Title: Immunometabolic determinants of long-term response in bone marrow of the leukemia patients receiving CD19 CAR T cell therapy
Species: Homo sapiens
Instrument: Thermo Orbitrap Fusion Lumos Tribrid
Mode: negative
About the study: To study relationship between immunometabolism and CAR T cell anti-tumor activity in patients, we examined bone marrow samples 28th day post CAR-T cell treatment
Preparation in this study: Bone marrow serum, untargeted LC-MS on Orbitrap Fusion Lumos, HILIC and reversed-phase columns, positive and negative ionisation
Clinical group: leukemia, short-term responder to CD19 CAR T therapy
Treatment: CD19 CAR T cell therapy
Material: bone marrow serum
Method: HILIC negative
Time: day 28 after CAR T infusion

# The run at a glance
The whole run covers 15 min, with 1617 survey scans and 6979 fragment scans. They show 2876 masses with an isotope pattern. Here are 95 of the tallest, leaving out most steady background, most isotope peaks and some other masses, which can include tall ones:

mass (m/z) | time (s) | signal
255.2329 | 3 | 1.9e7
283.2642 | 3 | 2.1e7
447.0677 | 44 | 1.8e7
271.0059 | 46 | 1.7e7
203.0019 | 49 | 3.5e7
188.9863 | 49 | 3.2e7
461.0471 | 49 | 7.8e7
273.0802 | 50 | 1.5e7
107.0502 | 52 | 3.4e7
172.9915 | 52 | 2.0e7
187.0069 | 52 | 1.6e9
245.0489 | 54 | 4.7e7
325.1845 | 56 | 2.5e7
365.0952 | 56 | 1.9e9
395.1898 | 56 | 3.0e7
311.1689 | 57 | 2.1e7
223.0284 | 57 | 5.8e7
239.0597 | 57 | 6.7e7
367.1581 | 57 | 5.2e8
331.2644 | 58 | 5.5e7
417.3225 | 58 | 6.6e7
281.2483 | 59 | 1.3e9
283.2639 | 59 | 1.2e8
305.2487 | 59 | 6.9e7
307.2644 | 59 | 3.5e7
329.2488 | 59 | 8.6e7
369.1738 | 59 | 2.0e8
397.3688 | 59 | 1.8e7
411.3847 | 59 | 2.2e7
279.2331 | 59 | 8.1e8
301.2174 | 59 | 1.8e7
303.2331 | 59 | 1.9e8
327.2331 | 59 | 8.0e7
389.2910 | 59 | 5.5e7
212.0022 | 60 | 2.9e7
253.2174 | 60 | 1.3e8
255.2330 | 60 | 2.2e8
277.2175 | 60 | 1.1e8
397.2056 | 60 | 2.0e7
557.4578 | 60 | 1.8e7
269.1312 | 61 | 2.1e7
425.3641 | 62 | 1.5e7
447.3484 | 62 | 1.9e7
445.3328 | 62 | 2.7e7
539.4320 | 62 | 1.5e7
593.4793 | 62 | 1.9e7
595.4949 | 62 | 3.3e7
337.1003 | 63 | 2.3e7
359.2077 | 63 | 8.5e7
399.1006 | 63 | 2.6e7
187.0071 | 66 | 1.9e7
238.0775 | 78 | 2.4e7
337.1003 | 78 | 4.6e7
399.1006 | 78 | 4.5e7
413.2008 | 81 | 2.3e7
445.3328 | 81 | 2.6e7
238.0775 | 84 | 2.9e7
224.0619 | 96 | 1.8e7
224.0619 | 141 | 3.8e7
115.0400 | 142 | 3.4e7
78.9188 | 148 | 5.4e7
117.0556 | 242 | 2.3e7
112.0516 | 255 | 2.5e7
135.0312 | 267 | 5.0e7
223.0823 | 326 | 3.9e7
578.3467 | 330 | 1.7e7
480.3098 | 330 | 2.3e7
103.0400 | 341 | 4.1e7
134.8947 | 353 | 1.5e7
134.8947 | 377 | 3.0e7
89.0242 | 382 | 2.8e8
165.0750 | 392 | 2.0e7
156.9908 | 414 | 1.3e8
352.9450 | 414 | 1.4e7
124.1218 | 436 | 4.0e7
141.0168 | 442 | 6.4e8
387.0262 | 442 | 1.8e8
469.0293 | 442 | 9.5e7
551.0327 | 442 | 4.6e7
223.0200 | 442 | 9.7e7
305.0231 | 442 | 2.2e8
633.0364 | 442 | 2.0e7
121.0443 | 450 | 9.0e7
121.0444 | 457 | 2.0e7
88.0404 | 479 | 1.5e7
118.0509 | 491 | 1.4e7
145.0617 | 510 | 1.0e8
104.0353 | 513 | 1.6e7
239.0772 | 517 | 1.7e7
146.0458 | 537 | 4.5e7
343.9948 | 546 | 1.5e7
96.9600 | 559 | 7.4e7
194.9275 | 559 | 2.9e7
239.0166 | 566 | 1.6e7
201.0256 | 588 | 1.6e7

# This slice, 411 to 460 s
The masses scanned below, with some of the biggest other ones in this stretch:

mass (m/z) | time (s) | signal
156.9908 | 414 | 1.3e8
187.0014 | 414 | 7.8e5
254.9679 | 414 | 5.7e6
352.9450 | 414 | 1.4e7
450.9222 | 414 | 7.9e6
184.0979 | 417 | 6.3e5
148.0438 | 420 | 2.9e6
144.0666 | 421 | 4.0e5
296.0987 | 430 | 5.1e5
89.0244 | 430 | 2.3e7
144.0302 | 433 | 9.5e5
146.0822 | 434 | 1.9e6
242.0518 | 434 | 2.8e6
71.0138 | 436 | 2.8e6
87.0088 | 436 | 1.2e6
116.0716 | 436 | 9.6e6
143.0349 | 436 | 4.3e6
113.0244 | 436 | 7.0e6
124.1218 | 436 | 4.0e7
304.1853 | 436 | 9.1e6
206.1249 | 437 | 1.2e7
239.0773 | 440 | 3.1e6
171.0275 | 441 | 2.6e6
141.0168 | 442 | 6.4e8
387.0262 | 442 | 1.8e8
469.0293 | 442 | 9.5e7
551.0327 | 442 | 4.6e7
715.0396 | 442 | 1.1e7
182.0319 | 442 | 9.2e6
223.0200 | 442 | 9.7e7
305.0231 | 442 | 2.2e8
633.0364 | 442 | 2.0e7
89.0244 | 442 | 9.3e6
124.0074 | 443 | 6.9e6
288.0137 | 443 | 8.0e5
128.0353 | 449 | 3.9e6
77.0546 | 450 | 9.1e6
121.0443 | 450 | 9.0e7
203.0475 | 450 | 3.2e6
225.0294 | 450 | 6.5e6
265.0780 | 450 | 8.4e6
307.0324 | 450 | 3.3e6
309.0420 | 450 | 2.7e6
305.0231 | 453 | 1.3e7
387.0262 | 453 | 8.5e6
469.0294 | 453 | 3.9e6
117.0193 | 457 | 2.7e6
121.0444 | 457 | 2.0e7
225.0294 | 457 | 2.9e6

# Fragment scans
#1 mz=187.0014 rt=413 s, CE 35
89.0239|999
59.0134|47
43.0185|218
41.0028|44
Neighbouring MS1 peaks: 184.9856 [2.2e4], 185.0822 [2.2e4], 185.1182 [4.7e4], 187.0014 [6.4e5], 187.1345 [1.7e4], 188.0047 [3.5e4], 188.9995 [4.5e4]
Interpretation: Formula only (level 4): C3H9O7P, [M-H]-.
Peaks: 89.0239 = C3H5O3- (H3PO4 lost) | 59.0134 = C2H3O2- (CH5O5P lost) | 43.0185 = C2H3O- (CH5O6P lost) | 41.0028 = C2HO-

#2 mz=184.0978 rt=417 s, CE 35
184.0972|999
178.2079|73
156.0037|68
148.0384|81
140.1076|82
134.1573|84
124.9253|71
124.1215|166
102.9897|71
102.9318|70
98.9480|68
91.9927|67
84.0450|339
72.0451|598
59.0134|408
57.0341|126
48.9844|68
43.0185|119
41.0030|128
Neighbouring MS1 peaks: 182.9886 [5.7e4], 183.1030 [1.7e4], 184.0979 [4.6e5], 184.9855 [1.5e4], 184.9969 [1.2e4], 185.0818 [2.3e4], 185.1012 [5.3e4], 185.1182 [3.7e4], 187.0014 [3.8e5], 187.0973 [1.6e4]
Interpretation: Likely formula C9H15NO3 ([M-H]-, ion C9H14NO3-). Estimated probability 0.91.
Peaks: 184.0972 = C9H14NO3- (precursor) | 140.1076 = C8H14NO- (CO2 lost) | 84.0450 = C4H6NO- (C5H8O2 lost) | 72.0451 = C3H6NO- (C6H8O2 lost) | 59.0134 = C2H3O2- (C7H11NO lost) | 57.0341 = C3H5O- (C6H9NO2 lost) | 43.0185 = C2H3O- (C7H11NO2 lost) | 41.0030 = C2HO- (C7H13NO2 lost)

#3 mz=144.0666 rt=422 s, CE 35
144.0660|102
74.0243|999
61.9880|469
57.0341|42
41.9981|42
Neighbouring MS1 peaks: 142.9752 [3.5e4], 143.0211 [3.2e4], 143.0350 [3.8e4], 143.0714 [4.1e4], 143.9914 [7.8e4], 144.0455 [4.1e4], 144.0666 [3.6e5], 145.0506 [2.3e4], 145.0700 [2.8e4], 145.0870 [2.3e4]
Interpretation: The ion is C6H10NO3-. Estimated probability 1.00.
Peaks: 144.0660 = C6H10NO3- (precursor) | 74.0243 = C2H4NO2- (C4H6O lost) | 57.0341 = C3H5O- (C3H5NO2 lost) | 41.9981 = CNO- (C5H10O2 lost)

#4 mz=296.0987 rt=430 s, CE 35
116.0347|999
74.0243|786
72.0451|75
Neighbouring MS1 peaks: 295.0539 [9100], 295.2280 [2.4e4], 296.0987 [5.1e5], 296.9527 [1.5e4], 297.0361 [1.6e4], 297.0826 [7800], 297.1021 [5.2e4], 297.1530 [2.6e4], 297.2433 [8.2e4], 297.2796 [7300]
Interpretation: Ion formula probably C10H18NO9-. Estimated probability 0.68.
Peaks: 116.0347 = C4H6NO3- (C6H12O6 lost) | 74.0243 = C2H4NO2- | 72.0451 = C3H6NO-

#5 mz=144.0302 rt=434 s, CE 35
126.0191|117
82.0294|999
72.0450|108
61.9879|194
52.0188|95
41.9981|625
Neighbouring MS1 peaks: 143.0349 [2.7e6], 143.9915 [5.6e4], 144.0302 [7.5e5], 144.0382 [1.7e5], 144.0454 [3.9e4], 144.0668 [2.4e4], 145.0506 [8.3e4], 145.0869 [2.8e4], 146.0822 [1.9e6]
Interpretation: The ion is C5H6NO4-. Estimated probability 1.00.
Peaks: 126.0191 = C5H4NO3- (H2O lost) | 82.0294 = C4H4NO- (CH2O3 lost) | 72.0450 = C3H6NO- (C2O3 lost) | 52.0188 = C3H2N- (C2H4O4 lost) | 41.9981 = CNO- (C4H6O3 lost)

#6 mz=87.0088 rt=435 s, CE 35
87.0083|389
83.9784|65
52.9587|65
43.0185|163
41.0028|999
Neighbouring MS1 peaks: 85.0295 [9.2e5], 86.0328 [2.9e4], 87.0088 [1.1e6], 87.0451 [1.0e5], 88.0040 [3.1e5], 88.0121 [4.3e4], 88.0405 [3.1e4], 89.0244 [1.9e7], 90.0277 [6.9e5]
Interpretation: The ion is C3H3O3-. May be an in-source fragment. Estimated probability 1.00.
Peaks: 87.0083 = C3H3O3- (precursor) | 43.0185 = C2H3O- (CO2 lost) | 41.0028 = C2HO- (CH2O2 lost)

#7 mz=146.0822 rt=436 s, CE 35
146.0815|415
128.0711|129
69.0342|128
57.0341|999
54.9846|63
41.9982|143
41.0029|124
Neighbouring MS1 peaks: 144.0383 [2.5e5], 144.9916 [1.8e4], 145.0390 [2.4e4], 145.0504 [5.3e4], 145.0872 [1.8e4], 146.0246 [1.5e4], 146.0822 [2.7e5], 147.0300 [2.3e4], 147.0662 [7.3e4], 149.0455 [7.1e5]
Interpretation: Likely formula C6H13NO3 ([M-H]-, ion C6H12NO3-). Estimated probability 0.99.
Peaks: 146.0815 = C6H12NO3- (precursor) | 128.0711 = C6H10NO2- (H2O lost) | 69.0342 = C4H5O- (C2H7NO2 lost) | 57.0341 = C3H5O- (C3H7NO2 lost) | 41.9982 = CNO- (C5H12O2 lost) | 41.0029 = C2HO- (C4H11NO2 lost)
Possible structures for C6H13NO3 [M-H]- (probability): 4-hydroxy-leucine, CC(C)(O)CC(N)C(=O)O: 0.26 | 2-amino-4-hydroxyhexanoic acid, CCC(O)CC(N)C(=O)O: 0.06 | other: 0.68

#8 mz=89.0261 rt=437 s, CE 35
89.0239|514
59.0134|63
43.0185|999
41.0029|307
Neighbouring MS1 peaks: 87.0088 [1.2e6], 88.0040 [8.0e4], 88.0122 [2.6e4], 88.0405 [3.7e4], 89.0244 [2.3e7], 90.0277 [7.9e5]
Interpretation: The ion is C3H5O3-. Estimated probability 0.92.
Peaks: 89.0239 = C3H5O3- (precursor) | 59.0134 = C2H3O2- (CH2O lost) | 43.0185 = C2H3O- (CH2O2 lost) | 41.0029 = C2HO- (CH4O2 lost)

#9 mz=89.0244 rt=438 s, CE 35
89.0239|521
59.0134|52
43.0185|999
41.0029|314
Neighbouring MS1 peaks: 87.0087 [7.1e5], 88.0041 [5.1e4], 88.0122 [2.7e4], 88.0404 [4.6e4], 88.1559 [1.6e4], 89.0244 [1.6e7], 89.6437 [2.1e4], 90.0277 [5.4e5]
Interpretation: The ion is C3H5O3-. Estimated probability 1.00.
Peaks: 89.0239 = C3H5O3- (precursor) | 59.0134 = C2H3O2- (CH2O lost) | 43.0185 = C2H3O- (CH2O2 lost) | 41.0029 = C2HO- (CH4O2 lost)

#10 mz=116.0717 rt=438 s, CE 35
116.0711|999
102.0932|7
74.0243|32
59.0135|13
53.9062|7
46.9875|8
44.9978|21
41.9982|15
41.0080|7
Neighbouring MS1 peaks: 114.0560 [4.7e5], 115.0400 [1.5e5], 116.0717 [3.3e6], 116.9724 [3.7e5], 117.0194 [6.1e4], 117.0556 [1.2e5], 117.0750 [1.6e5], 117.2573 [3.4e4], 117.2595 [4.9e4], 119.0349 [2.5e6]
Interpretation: Likely formula C5H11NO2 ([M-H]-, ion C5H10NO2-). Estimated probability 0.95. Class: Carboxylic acids and derivatives.
Peaks: 116.0711 = C5H10NO2- (precursor) | 74.0243 = C2H4NO2- (C3H6 lost) | 59.0135 = C2H3O2- (C3H7N lost) | 44.9978 = CHO2- (C4H9N lost) | 41.9982 = CNO- (C4H10O lost)
Possible structures for C5H11NO2 [M-H]- (probability): 2-(propylamino)acetic acid, CCCNCC(=O)O: 0.08 | 2-(propan-2-ylamino)acetic acid, CC(C)NCC(=O)O: 0.06 | other: 0.86

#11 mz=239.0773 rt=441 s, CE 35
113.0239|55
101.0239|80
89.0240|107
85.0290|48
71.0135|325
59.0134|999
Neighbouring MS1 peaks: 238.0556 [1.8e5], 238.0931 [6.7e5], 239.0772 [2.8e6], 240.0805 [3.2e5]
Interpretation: The ion is C8H15O8-. Estimated probability 0.99.
Peaks: 113.0239 = C5H5O3- | 101.0239 = C4H5O3- (C4H10O5 lost) | 89.0240 = C3H5O3- (C5H10O5 lost) | 85.0290 = C4H5O2- (C4H10O6 lost) | 71.0135 = C3H3O2- (C5H12O6 lost) | 59.0134 = C2H3O2- (C6H12O6 lost)

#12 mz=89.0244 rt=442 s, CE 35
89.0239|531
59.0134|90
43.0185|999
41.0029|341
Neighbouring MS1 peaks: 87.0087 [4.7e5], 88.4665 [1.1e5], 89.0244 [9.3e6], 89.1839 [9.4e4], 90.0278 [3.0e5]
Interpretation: The ion is C3H5O3-. Estimated probability 1.00.
Peaks: 89.0239 = C3H5O3- (precursor) | 59.0134 = C2H3O2- (CH2O lost) | 43.0185 = C2H3O- (CH2O2 lost) | 41.0029 = C2HO- (CH4O2 lost)

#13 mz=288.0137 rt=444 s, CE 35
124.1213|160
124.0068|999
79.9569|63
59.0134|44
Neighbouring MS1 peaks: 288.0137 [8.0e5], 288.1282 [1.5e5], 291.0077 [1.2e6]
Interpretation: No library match. Candidate ion formulas, none certain: C7H15NO5PS2- 0.14.

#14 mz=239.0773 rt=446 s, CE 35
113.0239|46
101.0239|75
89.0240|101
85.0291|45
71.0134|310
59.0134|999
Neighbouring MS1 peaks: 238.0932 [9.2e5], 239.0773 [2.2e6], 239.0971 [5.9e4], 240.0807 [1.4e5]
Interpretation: The ion is C8H15O8-. Estimated probability 0.99.
Peaks: 113.0239 = C5H5O3- | 101.0239 = C4H5O3- (C4H10O5 lost) | 89.0240 = C3H5O3- (C5H10O5 lost) | 85.0291 = C4H5O2- (C4H10O6 lost) | 71.0134 = C3H3O2- (C5H12O6 lost) | 59.0134 = C2H3O2- (C6H12O6 lost)

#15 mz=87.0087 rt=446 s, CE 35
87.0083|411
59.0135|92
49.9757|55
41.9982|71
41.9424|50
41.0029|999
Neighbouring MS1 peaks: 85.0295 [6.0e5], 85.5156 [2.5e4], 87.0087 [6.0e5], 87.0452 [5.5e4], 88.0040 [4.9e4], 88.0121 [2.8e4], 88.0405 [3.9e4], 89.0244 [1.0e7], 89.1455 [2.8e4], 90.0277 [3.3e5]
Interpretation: The ion is C3H3O3-. May be an in-source fragment. Estimated probability 1.00.
Peaks: 87.0083 = C3H3O3- (precursor) | 59.0135 = C2H3O2- (CO lost) | 41.0029 = C2HO- (CH2O2 lost)

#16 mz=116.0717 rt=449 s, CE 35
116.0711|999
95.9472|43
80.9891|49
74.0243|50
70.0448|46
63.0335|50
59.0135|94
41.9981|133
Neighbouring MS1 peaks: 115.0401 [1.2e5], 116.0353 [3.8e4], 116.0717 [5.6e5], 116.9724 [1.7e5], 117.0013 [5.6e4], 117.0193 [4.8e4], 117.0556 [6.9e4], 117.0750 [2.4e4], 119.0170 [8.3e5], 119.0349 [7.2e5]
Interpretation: Likely formula C5H11NO2 ([M-H]-, ion C5H10NO2-). Estimated probability 0.96.
Peaks: 116.0711 = C5H10NO2- (precursor) | 74.0243 = C2H4NO2- (C3H6 lost) | 59.0135 = C2H3O2- (C3H7N lost) | 41.9981 = CNO- (C4H10O lost)

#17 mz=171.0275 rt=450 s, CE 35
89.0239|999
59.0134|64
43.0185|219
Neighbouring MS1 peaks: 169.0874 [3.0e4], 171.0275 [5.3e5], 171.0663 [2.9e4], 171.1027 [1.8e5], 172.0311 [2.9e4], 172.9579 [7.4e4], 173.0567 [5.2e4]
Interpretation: The ion is C5H8NaO5-. Another ion of the same compound would help confirm this. Estimated probability 0.97.
Peaks: 89.0239 = C3H5O3- (C2H3NaO2 lost) | 59.0134 = C2H3O2- (C3H5NaO3 lost) | 43.0185 = C2H3O- (C3H5NaO4 lost)

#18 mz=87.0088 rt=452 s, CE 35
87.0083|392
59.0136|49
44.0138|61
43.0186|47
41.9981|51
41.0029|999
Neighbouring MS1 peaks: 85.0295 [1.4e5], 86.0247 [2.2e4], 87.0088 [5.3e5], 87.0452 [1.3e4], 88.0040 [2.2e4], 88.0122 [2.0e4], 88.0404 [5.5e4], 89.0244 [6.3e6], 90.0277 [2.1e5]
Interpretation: The ion is C3H3O3-. Estimated probability 1.00.
Peaks: 87.0083 = C3H3O3- (precursor) | 59.0136 = C2H3O2- (CO lost) | 43.0186 = C2H3O- (CO2 lost) | 41.0029 = C2HO- (CH2O2 lost)

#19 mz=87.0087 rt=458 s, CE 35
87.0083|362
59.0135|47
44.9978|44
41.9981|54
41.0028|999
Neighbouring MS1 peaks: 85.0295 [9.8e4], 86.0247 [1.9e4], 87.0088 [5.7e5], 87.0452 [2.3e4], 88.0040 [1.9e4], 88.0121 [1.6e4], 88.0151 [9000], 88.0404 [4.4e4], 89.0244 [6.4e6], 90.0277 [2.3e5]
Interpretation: The ion is C3H3O3-. Estimated probability 1.00.
Peaks: 87.0083 = C3H3O3- (precursor) | 59.0135 = C2H3O2- (CO lost) | 44.9978 = CHO2- (C2H2O lost) | 41.0028 = C2HO- (CH2O2 lost)

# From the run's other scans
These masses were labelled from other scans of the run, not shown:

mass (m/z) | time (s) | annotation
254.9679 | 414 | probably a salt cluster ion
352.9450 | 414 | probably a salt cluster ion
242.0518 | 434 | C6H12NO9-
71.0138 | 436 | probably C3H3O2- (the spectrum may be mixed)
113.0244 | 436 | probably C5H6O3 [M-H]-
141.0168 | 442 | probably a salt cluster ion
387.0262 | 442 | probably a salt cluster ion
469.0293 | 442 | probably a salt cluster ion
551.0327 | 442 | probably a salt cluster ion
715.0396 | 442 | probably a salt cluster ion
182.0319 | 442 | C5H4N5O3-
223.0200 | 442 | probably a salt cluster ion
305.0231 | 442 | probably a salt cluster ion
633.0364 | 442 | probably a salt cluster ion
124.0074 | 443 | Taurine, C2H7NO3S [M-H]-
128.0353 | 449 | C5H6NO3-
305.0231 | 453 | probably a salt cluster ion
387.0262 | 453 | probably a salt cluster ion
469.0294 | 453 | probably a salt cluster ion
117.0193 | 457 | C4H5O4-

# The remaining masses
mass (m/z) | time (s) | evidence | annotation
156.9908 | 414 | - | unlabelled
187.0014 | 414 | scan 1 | probably C3H9O7P [M-H]-
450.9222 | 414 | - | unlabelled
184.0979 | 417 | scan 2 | probably C9H15NO3 [M-H]-
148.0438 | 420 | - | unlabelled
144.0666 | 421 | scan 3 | C6H10NO3-
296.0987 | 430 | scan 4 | tentatively C10H18NO9-
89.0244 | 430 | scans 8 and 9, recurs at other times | C3H5O3- (perhaps background, or a peak's tail)
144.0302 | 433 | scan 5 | C5H6NO4-
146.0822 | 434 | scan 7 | probably C6H13NO3 [M-H]-
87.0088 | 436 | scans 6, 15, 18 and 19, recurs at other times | C3H3O3- (perhaps background, or a peak's tail)
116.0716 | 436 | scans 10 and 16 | probably C5H11NO2 [M-H]-
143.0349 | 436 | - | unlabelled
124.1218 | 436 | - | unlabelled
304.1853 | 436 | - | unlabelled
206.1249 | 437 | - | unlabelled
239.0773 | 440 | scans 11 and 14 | C8H15O8-
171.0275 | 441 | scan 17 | probably C5H8NaO5-
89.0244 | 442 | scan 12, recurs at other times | C3H5O3- (perhaps background, or a peak's tail)
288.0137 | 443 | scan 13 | unlabelled
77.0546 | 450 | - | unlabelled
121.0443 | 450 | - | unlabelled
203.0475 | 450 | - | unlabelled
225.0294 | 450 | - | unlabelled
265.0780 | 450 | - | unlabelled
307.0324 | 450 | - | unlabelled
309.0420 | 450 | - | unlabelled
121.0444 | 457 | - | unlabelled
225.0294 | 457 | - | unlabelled